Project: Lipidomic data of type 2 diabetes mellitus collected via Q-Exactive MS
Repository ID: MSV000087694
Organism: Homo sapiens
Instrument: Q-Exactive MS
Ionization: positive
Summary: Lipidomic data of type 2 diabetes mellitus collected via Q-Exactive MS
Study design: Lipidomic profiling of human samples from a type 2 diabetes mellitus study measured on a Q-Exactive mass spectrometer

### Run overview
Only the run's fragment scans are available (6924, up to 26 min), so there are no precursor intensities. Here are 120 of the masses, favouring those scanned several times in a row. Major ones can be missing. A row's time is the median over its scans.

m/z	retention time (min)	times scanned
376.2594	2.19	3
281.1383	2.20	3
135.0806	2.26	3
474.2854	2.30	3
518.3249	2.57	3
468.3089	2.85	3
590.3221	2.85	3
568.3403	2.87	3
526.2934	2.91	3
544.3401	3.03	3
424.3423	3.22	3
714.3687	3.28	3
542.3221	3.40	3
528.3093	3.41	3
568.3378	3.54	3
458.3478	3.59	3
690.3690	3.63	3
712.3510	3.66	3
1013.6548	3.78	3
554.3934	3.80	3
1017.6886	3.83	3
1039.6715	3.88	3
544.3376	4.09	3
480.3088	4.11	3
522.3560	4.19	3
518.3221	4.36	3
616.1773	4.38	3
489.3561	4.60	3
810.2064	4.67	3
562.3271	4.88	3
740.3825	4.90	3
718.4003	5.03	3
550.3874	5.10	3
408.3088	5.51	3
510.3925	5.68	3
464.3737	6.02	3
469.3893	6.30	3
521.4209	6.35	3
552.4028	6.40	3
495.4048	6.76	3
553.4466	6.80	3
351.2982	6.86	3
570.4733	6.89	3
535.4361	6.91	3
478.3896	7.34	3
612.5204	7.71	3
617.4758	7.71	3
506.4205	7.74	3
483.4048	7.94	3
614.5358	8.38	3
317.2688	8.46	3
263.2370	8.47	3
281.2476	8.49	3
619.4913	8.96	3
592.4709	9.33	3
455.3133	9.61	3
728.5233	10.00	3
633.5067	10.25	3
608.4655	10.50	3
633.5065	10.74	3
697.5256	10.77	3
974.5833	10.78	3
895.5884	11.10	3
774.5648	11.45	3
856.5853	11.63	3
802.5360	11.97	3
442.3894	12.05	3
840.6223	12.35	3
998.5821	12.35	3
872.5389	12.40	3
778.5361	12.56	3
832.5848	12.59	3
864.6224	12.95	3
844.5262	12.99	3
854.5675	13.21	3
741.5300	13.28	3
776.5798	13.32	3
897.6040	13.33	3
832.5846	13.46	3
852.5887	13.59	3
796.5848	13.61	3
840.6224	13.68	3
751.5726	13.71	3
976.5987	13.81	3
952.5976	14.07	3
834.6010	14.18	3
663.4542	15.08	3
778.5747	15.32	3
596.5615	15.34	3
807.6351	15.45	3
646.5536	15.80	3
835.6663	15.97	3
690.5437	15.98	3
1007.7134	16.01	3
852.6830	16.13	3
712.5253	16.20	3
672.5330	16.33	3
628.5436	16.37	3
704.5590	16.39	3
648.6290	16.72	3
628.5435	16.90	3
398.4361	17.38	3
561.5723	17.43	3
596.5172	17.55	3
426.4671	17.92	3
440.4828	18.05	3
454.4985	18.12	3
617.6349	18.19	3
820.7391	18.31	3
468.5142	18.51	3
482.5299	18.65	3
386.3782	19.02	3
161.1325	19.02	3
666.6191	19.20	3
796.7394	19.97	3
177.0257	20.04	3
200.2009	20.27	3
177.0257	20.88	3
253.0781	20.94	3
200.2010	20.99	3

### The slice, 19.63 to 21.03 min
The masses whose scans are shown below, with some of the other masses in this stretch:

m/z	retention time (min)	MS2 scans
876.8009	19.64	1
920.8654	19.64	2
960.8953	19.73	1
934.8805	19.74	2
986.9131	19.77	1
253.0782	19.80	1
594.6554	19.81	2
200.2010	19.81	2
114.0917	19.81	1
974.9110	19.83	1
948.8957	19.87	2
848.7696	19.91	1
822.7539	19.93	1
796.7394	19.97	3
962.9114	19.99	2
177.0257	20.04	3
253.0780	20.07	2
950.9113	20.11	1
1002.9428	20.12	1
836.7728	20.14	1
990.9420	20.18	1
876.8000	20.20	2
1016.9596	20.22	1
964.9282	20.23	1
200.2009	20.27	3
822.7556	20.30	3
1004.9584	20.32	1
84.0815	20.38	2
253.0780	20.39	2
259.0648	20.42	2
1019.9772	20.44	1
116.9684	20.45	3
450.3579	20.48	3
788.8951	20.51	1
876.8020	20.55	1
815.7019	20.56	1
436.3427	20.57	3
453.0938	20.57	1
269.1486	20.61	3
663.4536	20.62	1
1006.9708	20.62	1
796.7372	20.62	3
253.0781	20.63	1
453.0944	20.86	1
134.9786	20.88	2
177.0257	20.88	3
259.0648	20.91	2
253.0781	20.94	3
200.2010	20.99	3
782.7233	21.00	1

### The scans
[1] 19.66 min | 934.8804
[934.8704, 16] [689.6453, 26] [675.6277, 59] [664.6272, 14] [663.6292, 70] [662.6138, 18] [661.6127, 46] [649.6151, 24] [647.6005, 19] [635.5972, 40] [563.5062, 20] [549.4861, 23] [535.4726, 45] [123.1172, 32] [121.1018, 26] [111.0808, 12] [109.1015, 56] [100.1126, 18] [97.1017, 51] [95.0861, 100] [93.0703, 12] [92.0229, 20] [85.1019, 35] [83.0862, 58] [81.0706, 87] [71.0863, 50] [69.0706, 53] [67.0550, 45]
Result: Ion formula C59H116NO6+; adduct and structure open. Confidence 0.98. Class: Glycerolipids.
Peak formulas, by exact mass:
- 67.0550 C5H7+
- 69.0706 C5H9+
- 71.0863 C5H11+
- 81.0706 C6H9+
- 83.0862 C6H11+
- 85.1019 C6H13+
- 93.0703 C7H9+
- 95.0861 C7H11+
- 97.1017 C7H13+
- 109.1015 C8H13+
- 111.0808 C7H11O+
- 121.1018 C9H13+
- 123.1172 C9H15+
- 535.4726 C34H63O4+
- 563.5062 C36H67O4+
- 647.6005 C42H79O4+
- 649.6151 C42H81O4+
- 663.6292 C43H83O4+
- 664.6272 C42H82NO4+
- 689.6453 C45H85O4+

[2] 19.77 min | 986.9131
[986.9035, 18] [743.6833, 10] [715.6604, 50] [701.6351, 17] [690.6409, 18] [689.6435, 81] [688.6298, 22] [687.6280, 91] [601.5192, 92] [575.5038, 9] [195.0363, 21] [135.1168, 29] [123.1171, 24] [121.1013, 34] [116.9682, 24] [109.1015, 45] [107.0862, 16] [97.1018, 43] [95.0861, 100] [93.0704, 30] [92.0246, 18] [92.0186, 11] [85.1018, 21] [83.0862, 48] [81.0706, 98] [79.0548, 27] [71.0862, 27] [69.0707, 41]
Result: Level 3: TG 60:3 | C63H116O6 | [M+NH4]+. Only the total of carbons and double bonds is known.
Peak formulas, by exact mass:
- 69.0707 C5H9+
- 71.0862 C5H11+
- 79.0548 C6H7+
- 81.0706 C6H9+
- 83.0862 C6H11+
- 85.1018 C6H13+
- 93.0704 C7H9+
- 95.0861 C7H11+
- 97.1018 C7H13+
- 107.0862 C8H11+
- 109.1015 C8H13+
- 121.1013 C9H13+
- 123.1171 C9H15+
- 135.1168 C10H15+
- 690.6409 C44H84NO4+
- 701.6351 C45H83NO4+•
- 986.9035 C63H120NO6+ (precursor)

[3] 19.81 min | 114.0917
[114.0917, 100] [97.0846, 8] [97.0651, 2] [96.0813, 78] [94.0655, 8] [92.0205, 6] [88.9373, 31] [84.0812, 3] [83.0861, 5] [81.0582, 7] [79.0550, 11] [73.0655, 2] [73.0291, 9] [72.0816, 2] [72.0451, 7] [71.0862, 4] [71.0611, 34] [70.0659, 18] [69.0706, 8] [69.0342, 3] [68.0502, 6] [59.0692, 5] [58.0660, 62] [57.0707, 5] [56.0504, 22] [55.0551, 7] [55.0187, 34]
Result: C6H12NO+; most likely C6H11NO as [M+H]+. No structure assigned. Confidence 0.78.
Peak formulas, by exact mass:
- 55.0187 C3H3O+ (loss of C3H9N)
- 55.0551 C4H7+ (loss of C2H5NO)
- 56.0504 C3H6N+ (loss of C3H6O)
- 57.0707 C4H9+ (loss of C2H3NO)
- 58.0660 C3H8N+ (loss of C3H4O)
- 68.0502 C4H6N+ (loss of C2H6O)
- 69.0342 C4H5O+ (loss of C2H7N)
- 69.0706 C5H9+ (loss of CH3NO)
- 70.0659 C4H8N+ (loss of C2H4O)
- 71.0862 C5H11+ (loss of HNCO)
- 72.0451 C3H6NO+ (loss of C3H6)
- 79.0550 C6H7+ (loss of H2O + NH3)
- 84.0812 C5H10N+ (loss of CH2O)
- 96.0813 C6H10N+ (loss of H2O)
- 114.0917 C6H12NO+ (precursor)

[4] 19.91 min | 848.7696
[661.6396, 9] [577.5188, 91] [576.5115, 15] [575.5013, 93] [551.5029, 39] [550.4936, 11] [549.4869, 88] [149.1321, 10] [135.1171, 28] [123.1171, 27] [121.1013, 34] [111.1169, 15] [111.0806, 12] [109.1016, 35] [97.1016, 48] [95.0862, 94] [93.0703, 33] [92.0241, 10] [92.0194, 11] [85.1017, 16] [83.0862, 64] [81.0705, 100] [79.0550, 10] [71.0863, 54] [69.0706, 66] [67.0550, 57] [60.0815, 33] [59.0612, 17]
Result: Ion formula C53H102NO6+; adduct and structure open. Confidence 1.00. Class: Glycerolipids.
Peak formulas, by exact mass:
- 67.0550 C5H7+
- 69.0706 C5H9+
- 71.0863 C5H11+
- 79.0550 C6H7+
- 81.0705 C6H9+
- 83.0862 C6H11+
- 85.1017 C6H13+
- 93.0703 C7H9+
- 95.0862 C7H11+
- 97.1016 C7H13+
- 109.1016 C8H13+
- 111.0806 C7H11O+
- 111.1169 C8H15+
- 121.1013 C9H13+
- 123.1171 C9H15+
- 135.1171 C10H15+
- 149.1321 C11H17+

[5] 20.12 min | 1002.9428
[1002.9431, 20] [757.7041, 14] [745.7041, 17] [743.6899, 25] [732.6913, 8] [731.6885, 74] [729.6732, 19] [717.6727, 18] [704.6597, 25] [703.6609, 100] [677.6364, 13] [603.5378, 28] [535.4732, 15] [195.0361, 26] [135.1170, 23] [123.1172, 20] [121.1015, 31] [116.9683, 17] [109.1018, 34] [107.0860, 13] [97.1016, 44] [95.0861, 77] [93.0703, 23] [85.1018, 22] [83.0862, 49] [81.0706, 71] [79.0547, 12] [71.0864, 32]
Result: Ion formula C64H124NO6+; adduct and structure open. Confidence 0.91.
Peak formulas, by exact mass:
- 71.0864 C5H11+
- 79.0547 C6H7+
- 81.0706 C6H9+
- 83.0862 C6H11+
- 85.1018 C6H13+
- 93.0703 C7H9+
- 95.0861 C7H11+
- 97.1016 C7H13+
- 107.0860 C8H11+
- 109.1018 C8H13+
- 121.1015 C9H13+
- 123.1172 C9H15+
- 135.1170 C10H15+
- 603.5378 C39H71O4+
- 703.6609 C46H87O4+
- 704.6597 C45H86NO4+
- 1002.9431 C64H124NO6+ (precursor)

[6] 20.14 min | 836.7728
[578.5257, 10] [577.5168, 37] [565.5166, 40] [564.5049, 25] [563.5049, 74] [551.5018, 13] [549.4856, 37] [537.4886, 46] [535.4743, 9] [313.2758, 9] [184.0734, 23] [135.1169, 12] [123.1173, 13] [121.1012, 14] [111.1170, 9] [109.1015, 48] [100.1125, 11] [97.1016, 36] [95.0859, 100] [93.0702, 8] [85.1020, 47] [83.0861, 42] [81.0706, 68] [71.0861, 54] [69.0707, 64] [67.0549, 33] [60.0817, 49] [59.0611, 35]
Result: Ion formula C52H102NO6+; adduct and structure open. Confidence 0.97. Class: Glycerolipids.
Peak formulas, by exact mass:
- 67.0549 C5H7+
- 69.0707 C5H9+
- 71.0861 C5H11+
- 81.0706 C6H9+
- 83.0861 C6H11+
- 85.1020 C6H13+
- 93.0702 C7H9+
- 95.0859 C7H11+
- 97.1016 C7H13+
- 109.1015 C8H13+
- 111.1170 C8H15+
- 121.1012 C9H13+
- 123.1173 C9H15+
- 135.1169 C10H15+
- 313.2758 C19H37O3+
- 535.4743 C34H63O4+
- 537.4886 C34H65O4+
- 563.5049 C36H67O4+

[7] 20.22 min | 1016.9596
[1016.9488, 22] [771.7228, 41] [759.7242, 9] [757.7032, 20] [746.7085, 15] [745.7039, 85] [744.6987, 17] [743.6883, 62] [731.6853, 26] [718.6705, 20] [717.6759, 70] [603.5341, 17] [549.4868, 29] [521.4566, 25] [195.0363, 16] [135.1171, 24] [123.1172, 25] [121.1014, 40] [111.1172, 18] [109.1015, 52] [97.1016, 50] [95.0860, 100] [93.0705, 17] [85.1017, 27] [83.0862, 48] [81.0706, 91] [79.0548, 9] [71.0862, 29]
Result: Level 3: TG 62:2 | C65H122O6 | [M+NH4]+.
Peak formulas, by exact mass:
- 71.0862 C5H11+
- 79.0548 C6H7+
- 81.0706 C6H9+
- 83.0862 C6H11+
- 85.1017 C6H13+
- 93.0705 C7H9+
- 95.0860 C7H11+
- 97.1016 C7H13+
- 109.1015 C8H13+
- 111.1172 C8H15+
- 121.1014 C9H13+
- 123.1172 C9H15+
- 135.1171 C10H15+
- 759.7242 C50H95O4+

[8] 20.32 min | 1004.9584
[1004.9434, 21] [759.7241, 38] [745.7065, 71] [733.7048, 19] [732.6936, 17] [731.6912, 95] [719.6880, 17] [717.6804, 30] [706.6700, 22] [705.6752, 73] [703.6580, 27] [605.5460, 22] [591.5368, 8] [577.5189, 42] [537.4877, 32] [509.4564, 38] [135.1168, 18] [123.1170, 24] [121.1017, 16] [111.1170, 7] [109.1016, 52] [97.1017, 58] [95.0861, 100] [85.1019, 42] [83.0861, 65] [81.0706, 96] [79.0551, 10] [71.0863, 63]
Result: Level 3: TG 61:1 | C64H122O6 | [M+NH4]+.
Peak formulas, by exact mass:
- 71.0863 C5H11+
- 79.0551 C6H7+
- 81.0706 C6H9+
- 83.0861 C6H11+
- 85.1019 C6H13+
- 95.0861 C7H11+
- 97.1017 C7H13+
- 109.1016 C8H13+
- 111.1170 C8H15+
- 121.1017 C9H13+
- 123.1170 C9H15+
- 135.1168 C10H15+
- 591.5368 C38H71O4+
- 717.6804 C47H89O4+
- 759.7241 C50H95O4+

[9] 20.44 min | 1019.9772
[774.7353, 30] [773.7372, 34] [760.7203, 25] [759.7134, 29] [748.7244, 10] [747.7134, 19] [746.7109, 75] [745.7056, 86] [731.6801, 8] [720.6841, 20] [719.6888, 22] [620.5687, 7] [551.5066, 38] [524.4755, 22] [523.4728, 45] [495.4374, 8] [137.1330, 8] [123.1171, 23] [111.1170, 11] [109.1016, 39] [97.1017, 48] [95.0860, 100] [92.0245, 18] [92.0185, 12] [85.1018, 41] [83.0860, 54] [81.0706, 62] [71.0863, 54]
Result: Ion formula C65H128NO6+; adduct and structure open. Confidence 0.91. Class: Glycerolipids. What was isolated is the M+1 isotope of that ion.

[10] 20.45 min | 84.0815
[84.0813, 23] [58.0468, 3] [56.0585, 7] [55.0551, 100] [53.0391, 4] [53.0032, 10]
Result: Ion formula probably C5H10N+. Confidence 0.85.
Peak formulas, by exact mass:
- 55.0551 C4H7+ (loss of CH3N)
- 84.0813 C5H10N+ (precursor)

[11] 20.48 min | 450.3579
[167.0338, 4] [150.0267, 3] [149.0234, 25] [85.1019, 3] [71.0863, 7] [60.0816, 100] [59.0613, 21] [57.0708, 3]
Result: Ion formula probably C27H48NO4+. Another ion of the same compound would help confirm this. Confidence 0.88.
Peak formulas, by exact mass:
- 71.0863 C5H11+
- 149.0234 C8H5O3+
- 167.0338 C8H7O4+

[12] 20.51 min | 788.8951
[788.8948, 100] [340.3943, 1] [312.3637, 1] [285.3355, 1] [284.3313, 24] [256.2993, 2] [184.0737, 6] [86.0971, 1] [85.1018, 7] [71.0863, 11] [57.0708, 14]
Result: Ion formula probably C55H114N+. Confidence 0.66.
Peak formulas, by exact mass:
- 57.0708 C4H9+
- 71.0863 C5H11+
- 85.1018 C6H13+
- 312.3637 C21H46N+
- 788.8948 C55H114N+ (precursor)
Ranked candidates for C55H114N [M]+:
- methyl(trioctadecyl)azanium, CCCCCCCCCCCCCCCCCC[N+](C)(CCCCCCCCCCCCCCCCCC)CCCCCCCCCCCCCCCCCC (17%)
- something else (83%)

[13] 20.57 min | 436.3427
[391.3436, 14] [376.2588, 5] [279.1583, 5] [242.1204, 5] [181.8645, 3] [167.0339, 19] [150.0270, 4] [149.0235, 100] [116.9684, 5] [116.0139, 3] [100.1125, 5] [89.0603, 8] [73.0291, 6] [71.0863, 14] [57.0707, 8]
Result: C26H46NO4+; most likely C26H42O4 as [M+NH4]+. No structure assigned. Confidence 0.89. Class: Benzene and substituted derivatives.
Peak formulas, by exact mass:
- 57.0707 C4H9+
- 71.0863 C5H11+
- 73.0291 C3H5O2+
- 149.0235 C8H5O3+
- 167.0339 C8H7O4+
Ranked candidates for C26H42O4 [M+NH4]+:
- Dinonyl phthalate, CCCCCCCCCOC(=O)c1ccccc1C(=O)OCCCCCCCCC (11%)
- Octyl decyl phthalate, CCCCCCCCCCOC(=O)c1ccccc1C(=O)OCCCCCCCC (5%)
- 1-O-heptyl 2-O-undecyl benzene-1,2-dicarboxylate, CCCCCCCCCCCOC(=O)c1ccccc1C(=O)OCCCCCCC (4%)
- bis(2-ethylheptyl) benzene-1,2-dicarboxylate, CCCCCC(CC)COC(=O)c1ccccc1C(=O)OCC(CC)CCCCC (3%)
- something else (77%)

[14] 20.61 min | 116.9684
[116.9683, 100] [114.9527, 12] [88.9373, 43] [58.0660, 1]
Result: Likely inorganic or metal-containing ion. Confidence 0.80.

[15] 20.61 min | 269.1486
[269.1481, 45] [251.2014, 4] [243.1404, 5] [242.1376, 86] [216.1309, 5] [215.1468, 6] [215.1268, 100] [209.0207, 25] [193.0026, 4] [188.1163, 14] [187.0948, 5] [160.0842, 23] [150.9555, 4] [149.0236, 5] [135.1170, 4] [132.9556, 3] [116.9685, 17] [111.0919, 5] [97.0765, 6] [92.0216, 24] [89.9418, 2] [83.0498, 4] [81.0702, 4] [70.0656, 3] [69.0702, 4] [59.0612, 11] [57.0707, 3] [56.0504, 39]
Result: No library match. No formula scored well. Losses from the precursor: HCN to 242.1376. By mass alone: 111.0919 C6H11N2+, 97.0765 C5H9N2+.

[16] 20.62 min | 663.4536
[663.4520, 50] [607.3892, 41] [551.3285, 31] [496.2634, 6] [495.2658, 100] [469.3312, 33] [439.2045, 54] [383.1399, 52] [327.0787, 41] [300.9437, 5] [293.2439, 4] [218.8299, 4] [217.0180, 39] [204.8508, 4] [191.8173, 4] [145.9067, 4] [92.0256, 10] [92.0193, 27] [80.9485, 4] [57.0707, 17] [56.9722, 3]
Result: Ion formula C42H64O4P+; adduct and structure open. A better scan would help confirm this.

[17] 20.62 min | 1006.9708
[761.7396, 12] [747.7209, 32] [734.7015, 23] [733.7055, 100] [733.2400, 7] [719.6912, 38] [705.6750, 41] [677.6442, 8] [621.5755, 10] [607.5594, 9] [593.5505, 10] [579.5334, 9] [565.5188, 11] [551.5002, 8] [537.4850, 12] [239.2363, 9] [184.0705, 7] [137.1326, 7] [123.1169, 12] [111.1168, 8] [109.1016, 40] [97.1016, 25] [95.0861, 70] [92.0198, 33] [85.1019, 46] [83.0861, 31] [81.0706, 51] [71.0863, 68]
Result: [M+NH4]+ of TG 61:0, C64H124O6 (rule-based lipid annotation).
Peak formulas, by exact mass:
- 71.0863 C5H11+
- 81.0706 C6H9+
- 83.0861 C6H11+
- 85.1019 C6H13+
- 95.0861 C7H11+
- 97.1016 C7H13+
- 109.1016 C8H13+
- 111.1168 C8H15+
- 123.1169 C9H15+
- 137.1326 C10H17+
- 761.7396 C50H97O4+

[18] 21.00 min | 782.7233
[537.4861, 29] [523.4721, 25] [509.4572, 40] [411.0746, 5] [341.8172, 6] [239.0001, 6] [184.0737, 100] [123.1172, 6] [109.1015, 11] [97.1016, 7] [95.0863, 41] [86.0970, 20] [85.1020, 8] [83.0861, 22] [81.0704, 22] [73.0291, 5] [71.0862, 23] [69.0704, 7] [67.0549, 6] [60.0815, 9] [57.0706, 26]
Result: Formula only (level 4): ion C48H96NO6+; adduct uncertain.
Peak formulas, by exact mass:
- 57.0706 C4H9+
- 60.0815 C3H10N+
- 67.0549 C5H7+
- 69.0704 C5H9+
- 71.0862 C5H11+
- 73.0291 C3H5O2+
- 81.0704 C6H9+
- 83.0861 C6H11+
- 85.1020 C6H13+
- 86.0970 C5H12N+
- 95.0863 C7H11+
- 97.1016 C7H13+
- 109.1015 C8H13+
- 123.1172 C9H15+
- 509.4572 C32H61O4+

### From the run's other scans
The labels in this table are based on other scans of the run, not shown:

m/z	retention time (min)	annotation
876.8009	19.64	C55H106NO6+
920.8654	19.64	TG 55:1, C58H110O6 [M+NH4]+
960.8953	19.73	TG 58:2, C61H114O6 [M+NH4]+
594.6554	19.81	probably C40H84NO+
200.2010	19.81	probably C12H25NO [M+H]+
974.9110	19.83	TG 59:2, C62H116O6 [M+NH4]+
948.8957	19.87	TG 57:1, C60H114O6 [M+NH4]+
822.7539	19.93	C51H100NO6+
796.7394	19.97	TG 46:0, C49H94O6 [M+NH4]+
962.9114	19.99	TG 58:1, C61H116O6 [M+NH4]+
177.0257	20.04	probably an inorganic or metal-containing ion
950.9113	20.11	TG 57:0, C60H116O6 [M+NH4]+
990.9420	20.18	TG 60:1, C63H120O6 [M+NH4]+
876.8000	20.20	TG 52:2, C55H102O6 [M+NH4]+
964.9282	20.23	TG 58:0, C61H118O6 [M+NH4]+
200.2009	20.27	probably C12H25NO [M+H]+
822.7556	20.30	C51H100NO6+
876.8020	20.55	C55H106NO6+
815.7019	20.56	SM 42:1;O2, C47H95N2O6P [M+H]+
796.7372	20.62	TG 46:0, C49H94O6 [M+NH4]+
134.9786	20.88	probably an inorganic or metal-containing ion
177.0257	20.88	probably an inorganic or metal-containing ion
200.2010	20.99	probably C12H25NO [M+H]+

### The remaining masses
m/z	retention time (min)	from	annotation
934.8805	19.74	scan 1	C59H116NO6+
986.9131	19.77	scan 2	TG 60:3, C63H116O6 [M+NH4]+
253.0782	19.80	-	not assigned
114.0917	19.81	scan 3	probably C6H11NO [M+H]+
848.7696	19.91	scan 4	C53H102NO6+
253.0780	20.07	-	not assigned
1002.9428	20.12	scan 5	C64H124NO6+
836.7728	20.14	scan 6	C52H102NO6+
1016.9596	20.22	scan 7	TG 62:2, C65H122O6 [M+NH4]+
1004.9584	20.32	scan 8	TG 61:1, C64H122O6 [M+NH4]+
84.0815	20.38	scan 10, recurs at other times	tentatively C5H10N+ (perhaps background, or a peak's tail)
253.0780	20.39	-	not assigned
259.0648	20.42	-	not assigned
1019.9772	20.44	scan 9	perhaps an isotope peak of C65H128NO6+
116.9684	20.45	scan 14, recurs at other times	probably an inorganic or metal-containing ion (perhaps background, or a peak's tail)
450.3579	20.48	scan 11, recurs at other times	tentatively C27H48NO4+ (perhaps background, or a peak's tail)
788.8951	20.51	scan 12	tentatively C55H114N+
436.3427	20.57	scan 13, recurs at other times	probably C26H42O4 [M+NH4]+ (perhaps background, or a peak's tail)
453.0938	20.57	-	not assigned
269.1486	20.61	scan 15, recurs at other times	not assigned (perhaps background, or a peak's tail)
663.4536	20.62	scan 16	probably C42H64O4P+
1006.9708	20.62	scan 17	TG 61:0, C64H124O6 [M+NH4]+
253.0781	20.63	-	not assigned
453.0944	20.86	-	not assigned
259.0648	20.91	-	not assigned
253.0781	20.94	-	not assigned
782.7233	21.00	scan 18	C48H96NO6+